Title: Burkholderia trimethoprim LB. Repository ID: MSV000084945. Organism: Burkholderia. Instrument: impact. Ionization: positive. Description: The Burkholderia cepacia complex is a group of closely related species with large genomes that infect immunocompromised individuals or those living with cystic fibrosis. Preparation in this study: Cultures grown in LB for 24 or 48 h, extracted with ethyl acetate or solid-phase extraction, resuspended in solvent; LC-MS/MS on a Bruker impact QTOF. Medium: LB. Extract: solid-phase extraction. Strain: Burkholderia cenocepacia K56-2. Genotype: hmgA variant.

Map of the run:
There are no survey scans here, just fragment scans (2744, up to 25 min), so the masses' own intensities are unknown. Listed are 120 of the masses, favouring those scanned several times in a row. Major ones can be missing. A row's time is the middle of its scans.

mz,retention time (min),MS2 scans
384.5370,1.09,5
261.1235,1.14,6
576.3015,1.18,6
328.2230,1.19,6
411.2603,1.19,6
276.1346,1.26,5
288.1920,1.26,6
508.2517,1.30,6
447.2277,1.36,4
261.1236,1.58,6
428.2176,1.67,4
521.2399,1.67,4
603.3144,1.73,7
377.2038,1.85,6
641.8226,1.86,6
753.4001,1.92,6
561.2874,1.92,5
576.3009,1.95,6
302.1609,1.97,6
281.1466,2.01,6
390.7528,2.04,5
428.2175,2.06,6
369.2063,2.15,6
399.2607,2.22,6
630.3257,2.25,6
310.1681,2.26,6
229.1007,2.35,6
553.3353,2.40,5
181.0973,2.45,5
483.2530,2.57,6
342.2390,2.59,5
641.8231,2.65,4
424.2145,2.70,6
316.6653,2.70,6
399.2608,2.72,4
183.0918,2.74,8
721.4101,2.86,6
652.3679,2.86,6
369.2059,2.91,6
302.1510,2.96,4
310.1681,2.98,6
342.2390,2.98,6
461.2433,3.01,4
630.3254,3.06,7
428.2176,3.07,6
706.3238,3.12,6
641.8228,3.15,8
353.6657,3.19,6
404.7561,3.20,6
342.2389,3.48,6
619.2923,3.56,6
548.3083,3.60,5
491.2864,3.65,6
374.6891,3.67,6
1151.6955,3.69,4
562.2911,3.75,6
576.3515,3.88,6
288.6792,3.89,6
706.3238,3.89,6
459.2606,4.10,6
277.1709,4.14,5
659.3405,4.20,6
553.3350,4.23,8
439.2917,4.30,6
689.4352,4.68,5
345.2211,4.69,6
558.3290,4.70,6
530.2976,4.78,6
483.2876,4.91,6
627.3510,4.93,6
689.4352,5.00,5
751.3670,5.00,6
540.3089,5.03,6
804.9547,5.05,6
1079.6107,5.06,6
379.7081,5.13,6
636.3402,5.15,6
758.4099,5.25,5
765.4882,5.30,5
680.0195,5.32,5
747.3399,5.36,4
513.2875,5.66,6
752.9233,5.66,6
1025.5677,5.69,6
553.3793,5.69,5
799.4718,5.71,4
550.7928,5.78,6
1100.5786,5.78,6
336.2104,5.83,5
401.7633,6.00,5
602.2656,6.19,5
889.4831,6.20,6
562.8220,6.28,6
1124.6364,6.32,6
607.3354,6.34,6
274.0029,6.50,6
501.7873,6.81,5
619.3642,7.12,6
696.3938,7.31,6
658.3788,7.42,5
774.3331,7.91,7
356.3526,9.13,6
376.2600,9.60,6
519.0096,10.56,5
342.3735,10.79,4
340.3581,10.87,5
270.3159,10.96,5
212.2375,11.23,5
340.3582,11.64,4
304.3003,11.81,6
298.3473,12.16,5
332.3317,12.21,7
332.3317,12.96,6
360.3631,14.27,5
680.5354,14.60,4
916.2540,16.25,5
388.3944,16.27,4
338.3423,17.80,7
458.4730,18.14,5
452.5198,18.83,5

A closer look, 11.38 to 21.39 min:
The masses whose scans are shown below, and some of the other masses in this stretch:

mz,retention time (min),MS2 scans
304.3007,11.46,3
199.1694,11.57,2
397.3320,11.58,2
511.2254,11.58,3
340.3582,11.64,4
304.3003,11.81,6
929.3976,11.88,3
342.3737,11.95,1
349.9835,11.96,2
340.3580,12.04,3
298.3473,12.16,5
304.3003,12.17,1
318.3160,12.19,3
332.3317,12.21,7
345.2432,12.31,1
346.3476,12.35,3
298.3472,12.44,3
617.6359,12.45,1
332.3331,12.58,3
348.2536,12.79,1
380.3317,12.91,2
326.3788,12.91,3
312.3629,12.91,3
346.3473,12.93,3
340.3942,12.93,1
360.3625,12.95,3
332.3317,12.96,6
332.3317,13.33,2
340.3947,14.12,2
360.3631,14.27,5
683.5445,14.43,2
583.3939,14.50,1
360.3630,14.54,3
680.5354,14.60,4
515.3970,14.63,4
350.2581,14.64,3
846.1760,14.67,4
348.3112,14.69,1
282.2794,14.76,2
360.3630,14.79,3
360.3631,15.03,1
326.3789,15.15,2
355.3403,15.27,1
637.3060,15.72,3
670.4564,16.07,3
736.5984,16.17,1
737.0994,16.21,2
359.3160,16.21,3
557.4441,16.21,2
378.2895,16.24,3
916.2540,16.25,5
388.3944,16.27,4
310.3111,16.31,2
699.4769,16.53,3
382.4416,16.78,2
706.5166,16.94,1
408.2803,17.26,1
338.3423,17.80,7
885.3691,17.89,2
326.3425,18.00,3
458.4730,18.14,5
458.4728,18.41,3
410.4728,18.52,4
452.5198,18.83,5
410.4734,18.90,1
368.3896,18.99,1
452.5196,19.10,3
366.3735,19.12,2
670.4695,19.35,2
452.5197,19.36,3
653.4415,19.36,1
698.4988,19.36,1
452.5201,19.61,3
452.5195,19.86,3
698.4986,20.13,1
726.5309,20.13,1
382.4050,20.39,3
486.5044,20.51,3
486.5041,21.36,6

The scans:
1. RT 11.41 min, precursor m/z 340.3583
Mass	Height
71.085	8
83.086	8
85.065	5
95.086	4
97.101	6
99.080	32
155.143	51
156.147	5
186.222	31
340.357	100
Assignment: Composition C22H46NO+; not identified further.
Fragment ions: m/z 340.357 C22H46NO+ (precursor); m/z 186.222 C12H28N+ (C10H18O lost); m/z 155.143 C10H19O+ (C12H27N lost); m/z 99.080 C6H11O+; m/z 97.101 C7H13+; m/z 95.086 C7H11+; m/z 85.065 C5H9O+; m/z 83.086 C6H11+; m/z 71.085 C5H11+

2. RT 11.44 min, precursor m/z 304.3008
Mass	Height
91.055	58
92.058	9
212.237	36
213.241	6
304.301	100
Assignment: Benzododecinium, CCCCCCCCCCCC[N+](C)(C)Cc1ccccc1 or a close isomer (C21H38N, [M]+). Likely class: Benzene and substituted derivatives.
Fragment ions: m/z 304.301 C21H38N+ (precursor); m/z 212.237 C14H30N+ (C7H8 lost); m/z 91.055 C7H7+

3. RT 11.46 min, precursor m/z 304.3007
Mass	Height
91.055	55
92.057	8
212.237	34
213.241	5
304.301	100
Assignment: Benzododecinium, CCCCCCCCCCCC[N+](C)(C)Cc1ccccc1 or a close isomer (C21H38N, [M]+). Likely class: Benzene and substituted derivatives.
Fragment ions: m/z 304.301 C21H38N+ (precursor); m/z 212.237 C14H30N+ (C7H8 lost); m/z 91.055 C7H7+

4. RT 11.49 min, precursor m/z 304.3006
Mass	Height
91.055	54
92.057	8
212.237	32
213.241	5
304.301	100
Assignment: Benzododecinium, CCCCCCCCCCCC[N+](C)(C)Cc1ccccc1 or a close isomer (C21H38N, [M]+). Likely class: Benzene and substituted derivatives.
Fragment ions: m/z 304.301 C21H38N+ (precursor); m/z 212.237 C14H30N+ (C7H8 lost); m/z 91.055 C7H7+

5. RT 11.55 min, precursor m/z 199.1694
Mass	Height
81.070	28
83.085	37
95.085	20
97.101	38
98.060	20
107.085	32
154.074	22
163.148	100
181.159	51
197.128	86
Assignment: Precursor loses H2O to 181.159, 2 H2O to 163.148. By mass alone: 97.101 C7H13+, 83.085 C6H11+, 81.070 C6H9+. No confident formula. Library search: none.

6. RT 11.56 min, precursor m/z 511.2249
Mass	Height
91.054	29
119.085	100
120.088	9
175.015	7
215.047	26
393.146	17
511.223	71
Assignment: Best ion formula, uncertain: C29H36O6P+. A better scan would help confirm this.
Fragment ions: m/z 511.223 C29H36O6P+ (precursor); m/z 393.146 C20H26O6P+ (C9H10 lost); m/z 215.047 C9H12O4P+; m/z 175.015 C6H8O4P+; m/z 119.085 C9H11+; m/z 91.054 C7H7+

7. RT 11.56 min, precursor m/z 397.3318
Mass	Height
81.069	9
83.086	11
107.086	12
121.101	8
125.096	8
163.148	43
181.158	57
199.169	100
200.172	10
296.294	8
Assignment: Composition C24H45O4+; not identified further. Likely class: Lactones.
Fragment ions: m/z 199.169 C12H23O2+ (C12H22O2 lost); m/z 181.158 C12H21O+; m/z 163.148 C12H19+; m/z 125.096 C8H13O+; m/z 121.101 C9H13+; m/z 107.086 C8H11+; m/z 83.086 C6H11+; m/z 81.069 C6H9+

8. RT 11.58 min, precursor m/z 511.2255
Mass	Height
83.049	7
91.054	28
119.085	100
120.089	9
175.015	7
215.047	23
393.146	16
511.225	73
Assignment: Best ion formula, uncertain: C29H36O6P+.
Fragment ions: m/z 511.225 C29H36O6P+ (precursor); m/z 393.146 C20H26O6P+ (C9H10 lost); m/z 215.047 C9H12O4P+; m/z 175.015 C6H8O4P+; m/z 119.085 C9H11+; m/z 91.054 C7H7+; m/z 83.049 C5H7O+
Structure candidates for C29H35O6P [M+H]+, most likely first: CC(C)(c1ccccc1)c1ccc(OP2(=O)OCC(CO)(CO)CO2)c(C(C)(C)c2ccccc2)c1 (in silico): 0.10; something else: 0.90

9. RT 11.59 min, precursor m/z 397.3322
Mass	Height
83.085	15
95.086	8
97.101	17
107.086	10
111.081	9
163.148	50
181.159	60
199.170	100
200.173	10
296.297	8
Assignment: Composition C24H45O4+; not identified further. Likely class: Lactones.
Fragment ions: m/z 199.170 C12H23O2+ (C12H22O2 lost); m/z 181.159 C12H21O+; m/z 163.148 C12H19+; m/z 111.081 C7H11O+; m/z 107.086 C8H11+; m/z 97.101 C7H13+; m/z 95.086 C7H11+; m/z 83.085 C6H11+

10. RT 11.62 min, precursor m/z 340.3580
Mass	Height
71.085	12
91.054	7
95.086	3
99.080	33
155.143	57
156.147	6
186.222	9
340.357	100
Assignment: Composition C22H46NO+; not identified further.
Fragment ions: m/z 340.357 C22H46NO+ (precursor); m/z 186.222 C12H28N+ (C10H18O lost); m/z 155.143 C10H19O+ (C12H27N lost); m/z 99.080 C6H11O+; m/z 95.086 C7H11+; m/z 71.085 C5H11+

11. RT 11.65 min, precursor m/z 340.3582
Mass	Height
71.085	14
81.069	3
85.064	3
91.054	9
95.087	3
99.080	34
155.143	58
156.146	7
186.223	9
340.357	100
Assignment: Composition C22H46NO+; not identified further.
Fragment ions: m/z 340.357 C22H46NO+ (precursor); m/z 155.143 C10H19O+ (C12H27N lost); m/z 99.080 C6H11O+; m/z 85.064 C5H9O+; m/z 81.069 C6H9+; m/z 71.085 C5H11+

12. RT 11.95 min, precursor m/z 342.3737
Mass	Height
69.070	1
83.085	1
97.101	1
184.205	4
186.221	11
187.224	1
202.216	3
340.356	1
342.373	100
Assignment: C22H48NO+; most likely C22H48NO as [M]+. No structure assigned.
Fragment ions: m/z 342.373 C22H48NO+ (precursor); m/z 202.216 C12H28NO+ (C10H20 lost); m/z 186.221 C12H28N+ (C10H20O lost); m/z 184.205 C12H26N+ (C10H22O lost); m/z 97.101 C7H13+; m/z 83.085 C6H11+; m/z 69.070 C5H9+
Structure candidates for C22H48NO [M]+, most likely first: CCCCCCCCCC[N+](C)(C)CCCCCCCCCCO (in silico): 0.21; something else: 0.79

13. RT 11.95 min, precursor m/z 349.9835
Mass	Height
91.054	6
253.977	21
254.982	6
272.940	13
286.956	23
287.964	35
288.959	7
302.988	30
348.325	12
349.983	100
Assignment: Reads as inorganic or metal-containing ion.

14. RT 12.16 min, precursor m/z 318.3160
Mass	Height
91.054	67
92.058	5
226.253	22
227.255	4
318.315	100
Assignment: Composition C22H40N+; not identified further. Likely class: Benzene and substituted derivatives.
Fragment ions: m/z 318.315 C22H40N+ (precursor); m/z 226.253 C15H32N+ (C7H8 lost); m/z 91.054 C7H7+

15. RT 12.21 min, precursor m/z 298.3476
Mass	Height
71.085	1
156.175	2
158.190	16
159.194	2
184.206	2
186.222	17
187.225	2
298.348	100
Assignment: Composition C20H44N+; not identified further. Likely class: Organonitrogen compounds.
Fragment ions: m/z 298.348 C20H44N+ (precursor); m/z 186.222 C12H28N+ (C8H16 lost); m/z 184.206 C12H26N+ (C8H18 lost); m/z 158.190 C10H24N+ (C10H20 lost); m/z 156.175 C10H22N+ (C10H22 lost); m/z 71.085 C5H11+

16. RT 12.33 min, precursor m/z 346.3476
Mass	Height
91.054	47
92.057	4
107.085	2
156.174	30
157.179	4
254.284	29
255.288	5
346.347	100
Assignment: Composition C24H44N+; not identified further. Likely class: Benzene and substituted derivatives.
Fragment ions: m/z 346.347 C24H44N+ (precursor); m/z 254.284 C17H36N+ (C7H8 lost); m/z 156.174 C10H22N+ (C14H22 lost); m/z 107.085 C8H11+; m/z 91.054 C7H7+
Structure candidates, most likely first: benzyl-dimethyl-pentadecylazanium, CCCCCCCCCCCCCCC[N+](C)(C)Cc1ccccc1 as [M]+: 0.29; N-benzylheptadecan-1-amine, CCCCCCCCCCCCCCCCCNCc1ccccc1 as [M+H]+: 0.10; N-benzyl-N-methylhexadecan-1-amine, CCCCCCCCCCCCCCCCN(C)Cc1ccccc1 as [M+H]+: 0.03; something else: 0.58

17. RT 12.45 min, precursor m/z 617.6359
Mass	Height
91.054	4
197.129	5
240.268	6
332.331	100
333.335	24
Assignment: Candidate ion formulas, none certain: C41H81N2O+ 0.42. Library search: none.

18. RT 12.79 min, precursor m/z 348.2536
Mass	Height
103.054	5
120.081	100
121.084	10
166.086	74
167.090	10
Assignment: Composition C21H34NO3+; not identified further. Likely class: Carboxylic acids and derivatives.
Fragment ions: m/z 166.086 C9H12NO2+ (C12H22O lost); m/z 103.054 C8H7+

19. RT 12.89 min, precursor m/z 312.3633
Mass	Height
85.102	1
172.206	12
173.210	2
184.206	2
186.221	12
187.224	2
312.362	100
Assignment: C21H46N+; most likely C21H46N as [M]+. No structure assigned. Likely class: Organonitrogen compounds.
Fragment ions: m/z 312.362 C21H46N+ (precursor); m/z 186.221 C12H28N+ (C9H18 lost); m/z 184.206 C12H26N+ (C9H20 lost); m/z 172.206 C11H26N+ (C10H20 lost); m/z 85.102 C6H13+
Structure candidates for C21H46N [M]+, most likely first: decyl-dimethyl-nonylazanium, CCCCCCCCCC[N+](C)(C)CCCCCCCCC: 0.42; something else: 0.58

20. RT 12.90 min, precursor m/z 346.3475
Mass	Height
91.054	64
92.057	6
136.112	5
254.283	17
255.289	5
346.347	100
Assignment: Composition C24H44N+; not identified further. Likely class: Benzene and substituted derivatives.
Fragment ions: m/z 346.347 C24H44N+ (precursor); m/z 254.283 C17H36N+ (C7H8 lost); m/z 136.112 C9H14N+; m/z 91.054 C7H7+
Structure candidates, most likely first: benzyl-dimethyl-pentadecylazanium, CCCCCCCCCCCCCCC[N+](C)(C)Cc1ccccc1 as [M]+: 0.23; N-benzylheptadecan-1-amine, CCCCCCCCCCCCCCCCCNCc1ccccc1 as [M+H]+: 0.10; N-benzyl-N-methylhexadecan-1-amine, CCCCCCCCCCCCCCCCN(C)Cc1ccccc1 as [M+H]+: 0.03; something else: 0.64

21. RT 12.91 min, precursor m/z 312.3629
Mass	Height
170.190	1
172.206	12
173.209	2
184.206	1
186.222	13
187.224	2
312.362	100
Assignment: Composition C21H46N+; not identified further. Likely class: Organonitrogen compounds.
Fragment ions: m/z 312.362 C21H46N+ (precursor); m/z 186.222 C12H28N+ (C9H18 lost); m/z 184.206 C12H26N+ (C9H20 lost); m/z 172.206 C11H26N+ (C10H20 lost); m/z 170.190 C11H24N+ (C10H22 lost)

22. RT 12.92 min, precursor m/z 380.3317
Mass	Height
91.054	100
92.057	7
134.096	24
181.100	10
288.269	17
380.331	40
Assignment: C27H42N+; most likely C27H42N as [M]+. No structure assigned. Likely class: Benzene and substituted derivatives.
Fragment ions: m/z 380.331 C27H42N+ (precursor); m/z 288.269 C20H34N+ (C7H8 lost); m/z 181.100 C14H13+ (C13H29N lost); m/z 134.096 C9H12N+; m/z 91.054 C7H7+
Structure candidates for C27H42N [M]+, most likely first: dibenzyl-dodecyl-methylazanium, CCCCCCCCCCCC[N+](C)(Cc1ccccc1)Cc1ccccc1: 0.48; something else: 0.52

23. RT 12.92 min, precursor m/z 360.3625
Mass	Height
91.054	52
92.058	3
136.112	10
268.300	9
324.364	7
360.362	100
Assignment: [M]+ of C25H46N; a weak lead is Cetalkonium, CCCCCCCCCCCCCCCC[N+](C)(C)Cc1ccccc1 or something close to it. Likely class: Benzene and substituted derivatives.
Fragment ions: m/z 360.362 C25H46N+ (precursor); m/z 268.300 C18H38N+ (C7H8 lost); m/z 136.112 C9H14N+; m/z 91.054 C7H7+

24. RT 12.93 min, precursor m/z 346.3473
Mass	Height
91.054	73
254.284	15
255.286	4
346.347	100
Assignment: Composition C24H44N+; not identified further. Likely class: Benzene and substituted derivatives.
Fragment ions: m/z 346.347 C24H44N+ (precursor); m/z 254.284 C17H36N+ (C7H8 lost); m/z 91.054 C7H7+
Structure candidates, most likely first: benzyl-dimethyl-pentadecylazanium, CCCCCCCCCCCCCCC[N+](C)(C)Cc1ccccc1 as [M]+: 0.23; N-benzylheptadecan-1-amine, CCCCCCCCCCCCCCCCCNCc1ccccc1 as [M+H]+: 0.10; N-benzyl-N-methylhexadecan-1-amine, CCCCCCCCCCCCCCCCN(C)Cc1ccccc1 as [M+H]+: 0.03; something else: 0.64

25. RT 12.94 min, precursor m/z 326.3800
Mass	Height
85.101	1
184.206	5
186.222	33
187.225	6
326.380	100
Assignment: Didecyl-dimethylammonium, CCCCCCCCCC[N+](C)(C)CCCCCCCCCC or a close isomer (C22H48N, [M]+). Likely class: Organonitrogen compounds.
Fragment ions: m/z 326.380 C22H48N+ (precursor); m/z 186.222 C12H28N+ (C10H20 lost); m/z 184.206 C12H26N+ (C10H22 lost); m/z 85.101 C6H13+

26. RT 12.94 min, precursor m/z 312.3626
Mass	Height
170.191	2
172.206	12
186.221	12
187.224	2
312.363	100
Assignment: C21H46N+; most likely C21H46N as [M]+. No structure assigned. Likely class: Organonitrogen compounds.
Fragment ions: m/z 312.363 C21H46N+ (precursor); m/z 186.221 C12H28N+ (C9H18 lost); m/z 172.206 C11H26N+ (C10H20 lost)
Structure candidates for C21H46N [M]+, most likely first: decyl-dimethyl-nonylazanium, CCCCCCCCCC[N+](C)(C)CCCCCCCCC: 0.42; something else: 0.58

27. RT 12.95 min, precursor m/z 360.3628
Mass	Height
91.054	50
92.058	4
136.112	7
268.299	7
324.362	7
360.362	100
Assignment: Composition C25H46N+; not identified further. Likely class: Benzene and substituted derivatives.
Fragment ions: m/z 360.362 C25H46N+ (precursor); m/z 268.299 C18H38N+ (C7H8 lost); m/z 136.112 C9H14N+; m/z 91.054 C7H7+

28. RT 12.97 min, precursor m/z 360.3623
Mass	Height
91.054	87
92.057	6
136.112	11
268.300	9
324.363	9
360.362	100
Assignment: Composition C25H46N+; not identified further. Likely class: Benzene and substituted derivatives.
Fragment ions: m/z 360.362 C25H46N+ (precursor); m/z 268.300 C18H38N+ (C7H8 lost); m/z 136.112 C9H14N+; m/z 91.054 C7H7+

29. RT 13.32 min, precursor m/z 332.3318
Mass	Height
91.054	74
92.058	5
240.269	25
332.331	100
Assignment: Likely Benzyl-dimethyl-tetradecylammonium, CCCCCCCCCCCCCC[N+](C)(C)Cc1ccccc1 or a close isomer (C23H42N, [M]+). Likely class: Benzene and substituted derivatives.
Fragment ions: m/z 332.331 C23H42N+ (precursor); m/z 240.269 C16H34N+ (C7H8 lost); m/z 91.054 C7H7+

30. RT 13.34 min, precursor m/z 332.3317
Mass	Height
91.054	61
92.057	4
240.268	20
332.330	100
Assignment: [M]+ of C23H42N; a weak lead is Benzyl-dimethyl-tetradecylammonium, CCCCCCCCCCCCCC[N+](C)(C)Cc1ccccc1 or something close to it. Likely class: Benzene and substituted derivatives.
Fragment ions: m/z 332.330 C23H42N+ (precursor); m/z 240.268 C16H34N+ (C7H8 lost); m/z 91.054 C7H7+

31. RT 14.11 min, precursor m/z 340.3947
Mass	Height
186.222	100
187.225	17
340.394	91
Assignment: Composition C23H50N+; not identified further. Likely class: Organonitrogen compounds. A better scan would help confirm this.
Fragment ions: m/z 340.394 C23H50N+ (precursor); m/z 186.222 C12H28N+ (C11H22 lost)

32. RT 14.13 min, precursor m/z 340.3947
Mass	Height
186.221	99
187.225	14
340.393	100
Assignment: Composition C23H50N+; not identified further. Likely class: Organonitrogen compounds.
Fragment ions: m/z 340.393 C23H50N+ (precursor); m/z 186.221 C12H28N+ (C11H22 lost)

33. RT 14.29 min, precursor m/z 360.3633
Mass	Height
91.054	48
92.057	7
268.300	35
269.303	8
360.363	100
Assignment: Cetalkonium, CCCCCCCCCCCCCCCC[N+](C)(C)Cc1ccccc1 or a close isomer (C25H46N, [M]+). Likely class: Benzene and substituted derivatives.
Fragment ions: m/z 360.363 C25H46N+ (precursor); m/z 268.300 C18H38N+ (C7H8 lost); m/z 91.054 C7H7+

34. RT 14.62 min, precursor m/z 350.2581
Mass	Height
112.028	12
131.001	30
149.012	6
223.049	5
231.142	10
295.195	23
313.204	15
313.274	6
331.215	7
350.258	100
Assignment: No confident formula. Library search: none.

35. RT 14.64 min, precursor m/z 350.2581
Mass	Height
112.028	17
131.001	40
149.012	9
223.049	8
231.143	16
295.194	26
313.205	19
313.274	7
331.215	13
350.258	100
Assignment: No confident formula. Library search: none.

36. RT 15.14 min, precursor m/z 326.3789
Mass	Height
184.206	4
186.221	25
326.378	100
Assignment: Likely Didecyl-dimethylammonium, CCCCCCCCCC[N+](C)(C)CCCCCCCCCC or a close isomer (C22H48N, [M]+). Likely class: Organonitrogen compounds. A better scan would help confirm this.
Fragment ions: m/z 326.378 C22H48N+ (precursor); m/z 186.221 C12H28N+ (C10H20 lost); m/z 184.206 C12H26N+ (C10H22 lost)

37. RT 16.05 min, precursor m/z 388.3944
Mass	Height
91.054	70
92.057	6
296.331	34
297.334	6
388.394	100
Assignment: N-Benzyldimethylstearyl ammonium, CCCCCCCCCCCCCCCCCC[N+](C)(C)Cc1ccccc1 or a close isomer (C27H50N, [M]+). Likely class: Benzene and substituted derivatives.
Fragment ions: m/z 388.394 C27H50N+ (precursor); m/z 296.331 C20H42N+ (C7H8 lost); m/z 91.054 C7H7+

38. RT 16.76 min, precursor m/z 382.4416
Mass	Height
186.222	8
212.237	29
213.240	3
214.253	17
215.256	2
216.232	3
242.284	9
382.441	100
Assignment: C26H56N+; most likely C26H56N as [M]+. No structure assigned. Likely class: Organonitrogen compounds.
Fragment ions: m/z 382.441 C26H56N+ (precursor); m/z 242.284 C16H36N+ (C10H20 lost); m/z 214.253 C14H32N+ (C12H24 lost); m/z 212.237 C14H30N+ (C12H26 lost); m/z 186.222 C12H28N+ (C14H28 lost)

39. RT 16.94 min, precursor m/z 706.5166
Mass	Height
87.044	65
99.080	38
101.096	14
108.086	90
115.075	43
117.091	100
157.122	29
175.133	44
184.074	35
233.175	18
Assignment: By mass alone: 157.122 C9H17O2+, 117.091 C6H13O2+, 115.075 C6H11O2+, 101.096 C6H13O+, 99.080 C6H11O+, 87.044 C4H7O2+. No confident formula. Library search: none.

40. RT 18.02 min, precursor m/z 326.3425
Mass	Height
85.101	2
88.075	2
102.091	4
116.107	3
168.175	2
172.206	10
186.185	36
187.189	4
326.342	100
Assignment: C21H44NO+; most likely C21H43NO as [M+H]+. No structure assigned. Likely class: Fatty Acyls.
Fragment ions: m/z 326.342 C21H44NO+ (precursor); m/z 186.185 C11H24NO+ (C10H20 lost); m/z 172.206 C11H26N+ (C10H18O lost); m/z 168.175 C11H22N+ (C10H22O lost); m/z 116.107 C6H14NO+; m/z 102.091 C5H12NO+; m/z 88.075 C4H10NO+; m/z 85.101 C6H13+
Structure candidates for C21H43NO [M+H]+, most likely first: N-decyl-N-methyldecanamide, CCCCCCCCCCN(C)C(=O)CCCCCCCCC: 0.49; N-decylundecanamide, CCCCCCCCCCNC(=O)CCCCCCCCCC: 0.19; something else: 0.32

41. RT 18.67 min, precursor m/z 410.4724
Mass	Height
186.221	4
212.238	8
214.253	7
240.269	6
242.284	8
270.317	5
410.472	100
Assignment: Composition C28H60N+; not identified further. Likely class: Organonitrogen compounds.
Fragment ions: m/z 410.472 C28H60N+ (precursor); m/z 242.284 C16H36N+ (C12H24 lost); m/z 240.269 C16H34N+ (C12H26 lost); m/z 214.253 C14H32N+ (C14H28 lost); m/z 212.238 C14H30N+ (C14H30 lost); m/z 186.221 C12H28N+

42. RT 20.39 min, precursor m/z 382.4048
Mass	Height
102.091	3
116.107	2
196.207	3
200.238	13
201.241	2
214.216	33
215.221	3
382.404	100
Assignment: C25H52NO+; most likely C25H51NO as [M+H]+. No structure assigned. Likely class: Fatty Acyls.
Fragment ions: m/z 382.404 C25H52NO+ (precursor); m/z 214.216 C13H28NO+ (C12H24 lost); m/z 200.238 C13H30N+ (C12H22O lost); m/z 116.107 C6H14NO+; m/z 102.091 C5H12NO+
Structure candidates for C25H51NO [M+H]+, most likely first: N-dodecyl-N-methyldodecanamide, CCCCCCCCCCCCN(C)C(=O)CCCCCCCCCCC: 0.48; N-dodecyltridecanamide, CCCCCCCCCCCCNC(=O)CCCCCCCCCCCC: 0.09; N-dodecyl-11-methyldodecanamide, CCCCCCCCCCCCNC(=O)CCCCCCCCCC(C)C: 0.04; something else: 0.39

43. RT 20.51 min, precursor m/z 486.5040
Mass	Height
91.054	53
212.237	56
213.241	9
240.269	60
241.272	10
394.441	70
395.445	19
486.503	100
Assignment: Composition C34H64N+; not identified further. Likely class: Benzene and substituted derivatives.
Fragment ions: m/z 486.503 C34H64N+ (precursor); m/z 394.441 C27H56N+ (C7H8 lost); m/z 240.269 C16H34N+; m/z 212.237 C14H30N+; m/z 91.054 C7H7+

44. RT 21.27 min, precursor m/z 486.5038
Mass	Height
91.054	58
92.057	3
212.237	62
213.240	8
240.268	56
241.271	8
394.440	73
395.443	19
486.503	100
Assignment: C34H64N+; most likely C34H64N as [M]+. No structure assigned. Likely class: Benzene and substituted derivatives.
Fragment ions: m/z 486.503 C34H64N+ (precursor); m/z 394.440 C27H56N+ (C7H8 lost); m/z 240.268 C16H34N+; m/z 212.237 C14H30N+; m/z 91.054 C7H7+
Structure candidates for C34H64N [M]+, most likely first: CCCCCCCCCCCCCC[N+](C)(CCCCCCCCCCCC)Cc1ccccc1 (in silico): 0.17; benzyl-methyl-di(tridecyl)azanium, CCCCCCCCCCCCC[N+](C)(CCCCCCCCCCCCC)Cc1ccccc1: 0.06; something else: 0.77

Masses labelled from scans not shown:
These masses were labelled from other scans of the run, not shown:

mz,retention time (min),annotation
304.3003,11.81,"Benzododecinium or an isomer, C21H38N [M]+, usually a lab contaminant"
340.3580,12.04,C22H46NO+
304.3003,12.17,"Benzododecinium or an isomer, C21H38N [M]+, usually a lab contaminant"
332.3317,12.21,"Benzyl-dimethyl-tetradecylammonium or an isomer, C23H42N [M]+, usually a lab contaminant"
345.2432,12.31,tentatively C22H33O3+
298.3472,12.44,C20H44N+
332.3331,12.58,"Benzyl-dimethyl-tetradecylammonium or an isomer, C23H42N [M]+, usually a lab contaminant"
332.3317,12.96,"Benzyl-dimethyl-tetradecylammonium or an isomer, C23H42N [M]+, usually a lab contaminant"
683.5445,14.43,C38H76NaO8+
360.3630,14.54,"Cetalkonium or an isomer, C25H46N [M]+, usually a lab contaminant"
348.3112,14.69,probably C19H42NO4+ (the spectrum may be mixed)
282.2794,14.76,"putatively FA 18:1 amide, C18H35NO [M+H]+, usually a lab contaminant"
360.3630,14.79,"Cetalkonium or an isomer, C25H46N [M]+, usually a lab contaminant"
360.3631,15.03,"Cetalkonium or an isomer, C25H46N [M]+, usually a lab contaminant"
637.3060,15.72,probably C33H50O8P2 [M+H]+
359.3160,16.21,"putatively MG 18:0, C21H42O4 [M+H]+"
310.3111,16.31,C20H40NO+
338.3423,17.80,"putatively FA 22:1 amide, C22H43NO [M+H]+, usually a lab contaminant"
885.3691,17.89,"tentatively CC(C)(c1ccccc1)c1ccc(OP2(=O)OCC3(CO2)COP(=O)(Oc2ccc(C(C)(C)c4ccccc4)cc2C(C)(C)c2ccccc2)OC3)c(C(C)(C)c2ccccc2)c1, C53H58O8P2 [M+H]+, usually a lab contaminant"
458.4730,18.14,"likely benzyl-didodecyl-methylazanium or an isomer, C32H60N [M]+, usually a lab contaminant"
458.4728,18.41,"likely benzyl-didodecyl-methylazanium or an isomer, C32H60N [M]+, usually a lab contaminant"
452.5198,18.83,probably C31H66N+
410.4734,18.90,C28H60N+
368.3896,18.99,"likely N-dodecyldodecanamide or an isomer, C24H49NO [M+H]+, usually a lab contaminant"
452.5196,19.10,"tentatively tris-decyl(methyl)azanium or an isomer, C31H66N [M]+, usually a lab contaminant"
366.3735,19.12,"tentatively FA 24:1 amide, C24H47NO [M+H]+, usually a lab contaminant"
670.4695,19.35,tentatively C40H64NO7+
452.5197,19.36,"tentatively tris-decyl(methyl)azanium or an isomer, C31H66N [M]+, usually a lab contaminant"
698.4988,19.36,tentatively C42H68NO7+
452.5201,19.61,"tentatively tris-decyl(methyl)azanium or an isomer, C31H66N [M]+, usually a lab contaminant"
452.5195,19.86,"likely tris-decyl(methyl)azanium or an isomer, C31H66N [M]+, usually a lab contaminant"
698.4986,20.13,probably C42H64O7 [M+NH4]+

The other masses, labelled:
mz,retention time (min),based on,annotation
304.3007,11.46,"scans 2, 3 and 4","Benzododecinium or an isomer, C21H38N [M]+, usually a lab contaminant"
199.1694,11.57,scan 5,unknown
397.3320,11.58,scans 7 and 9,C24H45O4+
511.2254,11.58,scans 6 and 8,tentatively C29H36O6P+
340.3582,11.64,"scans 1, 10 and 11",C22H46NO+
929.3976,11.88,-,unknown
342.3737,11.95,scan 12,probably C22H48NO [M]+
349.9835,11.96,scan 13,probably an inorganic or metal-containing ion
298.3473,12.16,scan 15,C20H44N+
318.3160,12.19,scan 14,C22H40N+
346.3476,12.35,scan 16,C24H44N+
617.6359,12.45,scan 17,unknown
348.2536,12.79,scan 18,C21H34NO3+
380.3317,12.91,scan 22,probably C27H42N [M]+
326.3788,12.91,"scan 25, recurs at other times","Didecyl-dimethylammonium or an isomer, C22H48N [M]+, usually a lab contaminant (perhaps background, or a peak's tail)"
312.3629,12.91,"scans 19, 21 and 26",probably C21H46N [M]+
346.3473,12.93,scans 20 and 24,C24H44N+
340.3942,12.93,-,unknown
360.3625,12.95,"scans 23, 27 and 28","tentatively Cetalkonium or an isomer, C25H46N [M]+, usually a lab contaminant"
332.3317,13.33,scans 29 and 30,"likely Benzyl-dimethyl-tetradecylammonium or an isomer, C23H42N [M]+, usually a lab contaminant"
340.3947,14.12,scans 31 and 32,probably C23H50N+
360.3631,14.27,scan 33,"Cetalkonium or an isomer, C25H46N [M]+, usually a lab contaminant"
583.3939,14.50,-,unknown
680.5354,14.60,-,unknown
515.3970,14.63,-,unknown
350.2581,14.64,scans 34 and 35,unknown
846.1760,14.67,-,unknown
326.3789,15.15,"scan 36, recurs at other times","likely Didecyl-dimethylammonium or an isomer, C22H48N [M]+, usually a lab contaminant (perhaps background, or a peak's tail)"
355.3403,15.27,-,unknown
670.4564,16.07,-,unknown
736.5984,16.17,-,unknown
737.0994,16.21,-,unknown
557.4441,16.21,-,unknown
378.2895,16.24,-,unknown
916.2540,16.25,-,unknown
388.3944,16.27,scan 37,"N-Benzyldimethylstearyl ammonium or an isomer, C27H50N [M]+, usually a lab contaminant"
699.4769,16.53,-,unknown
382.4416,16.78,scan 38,probably C26H56N [M]+
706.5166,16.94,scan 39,unknown
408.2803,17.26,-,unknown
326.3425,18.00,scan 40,probably C21H43NO [M+H]+
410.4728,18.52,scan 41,C28H60N+
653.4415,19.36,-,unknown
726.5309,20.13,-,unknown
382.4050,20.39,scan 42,probably C25H51NO [M+H]+
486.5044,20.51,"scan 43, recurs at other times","C34H64N+ (perhaps background, or a peak's tail)"
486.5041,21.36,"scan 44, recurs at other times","probably C34H64N [M]+ (perhaps background, or a peak's tail)"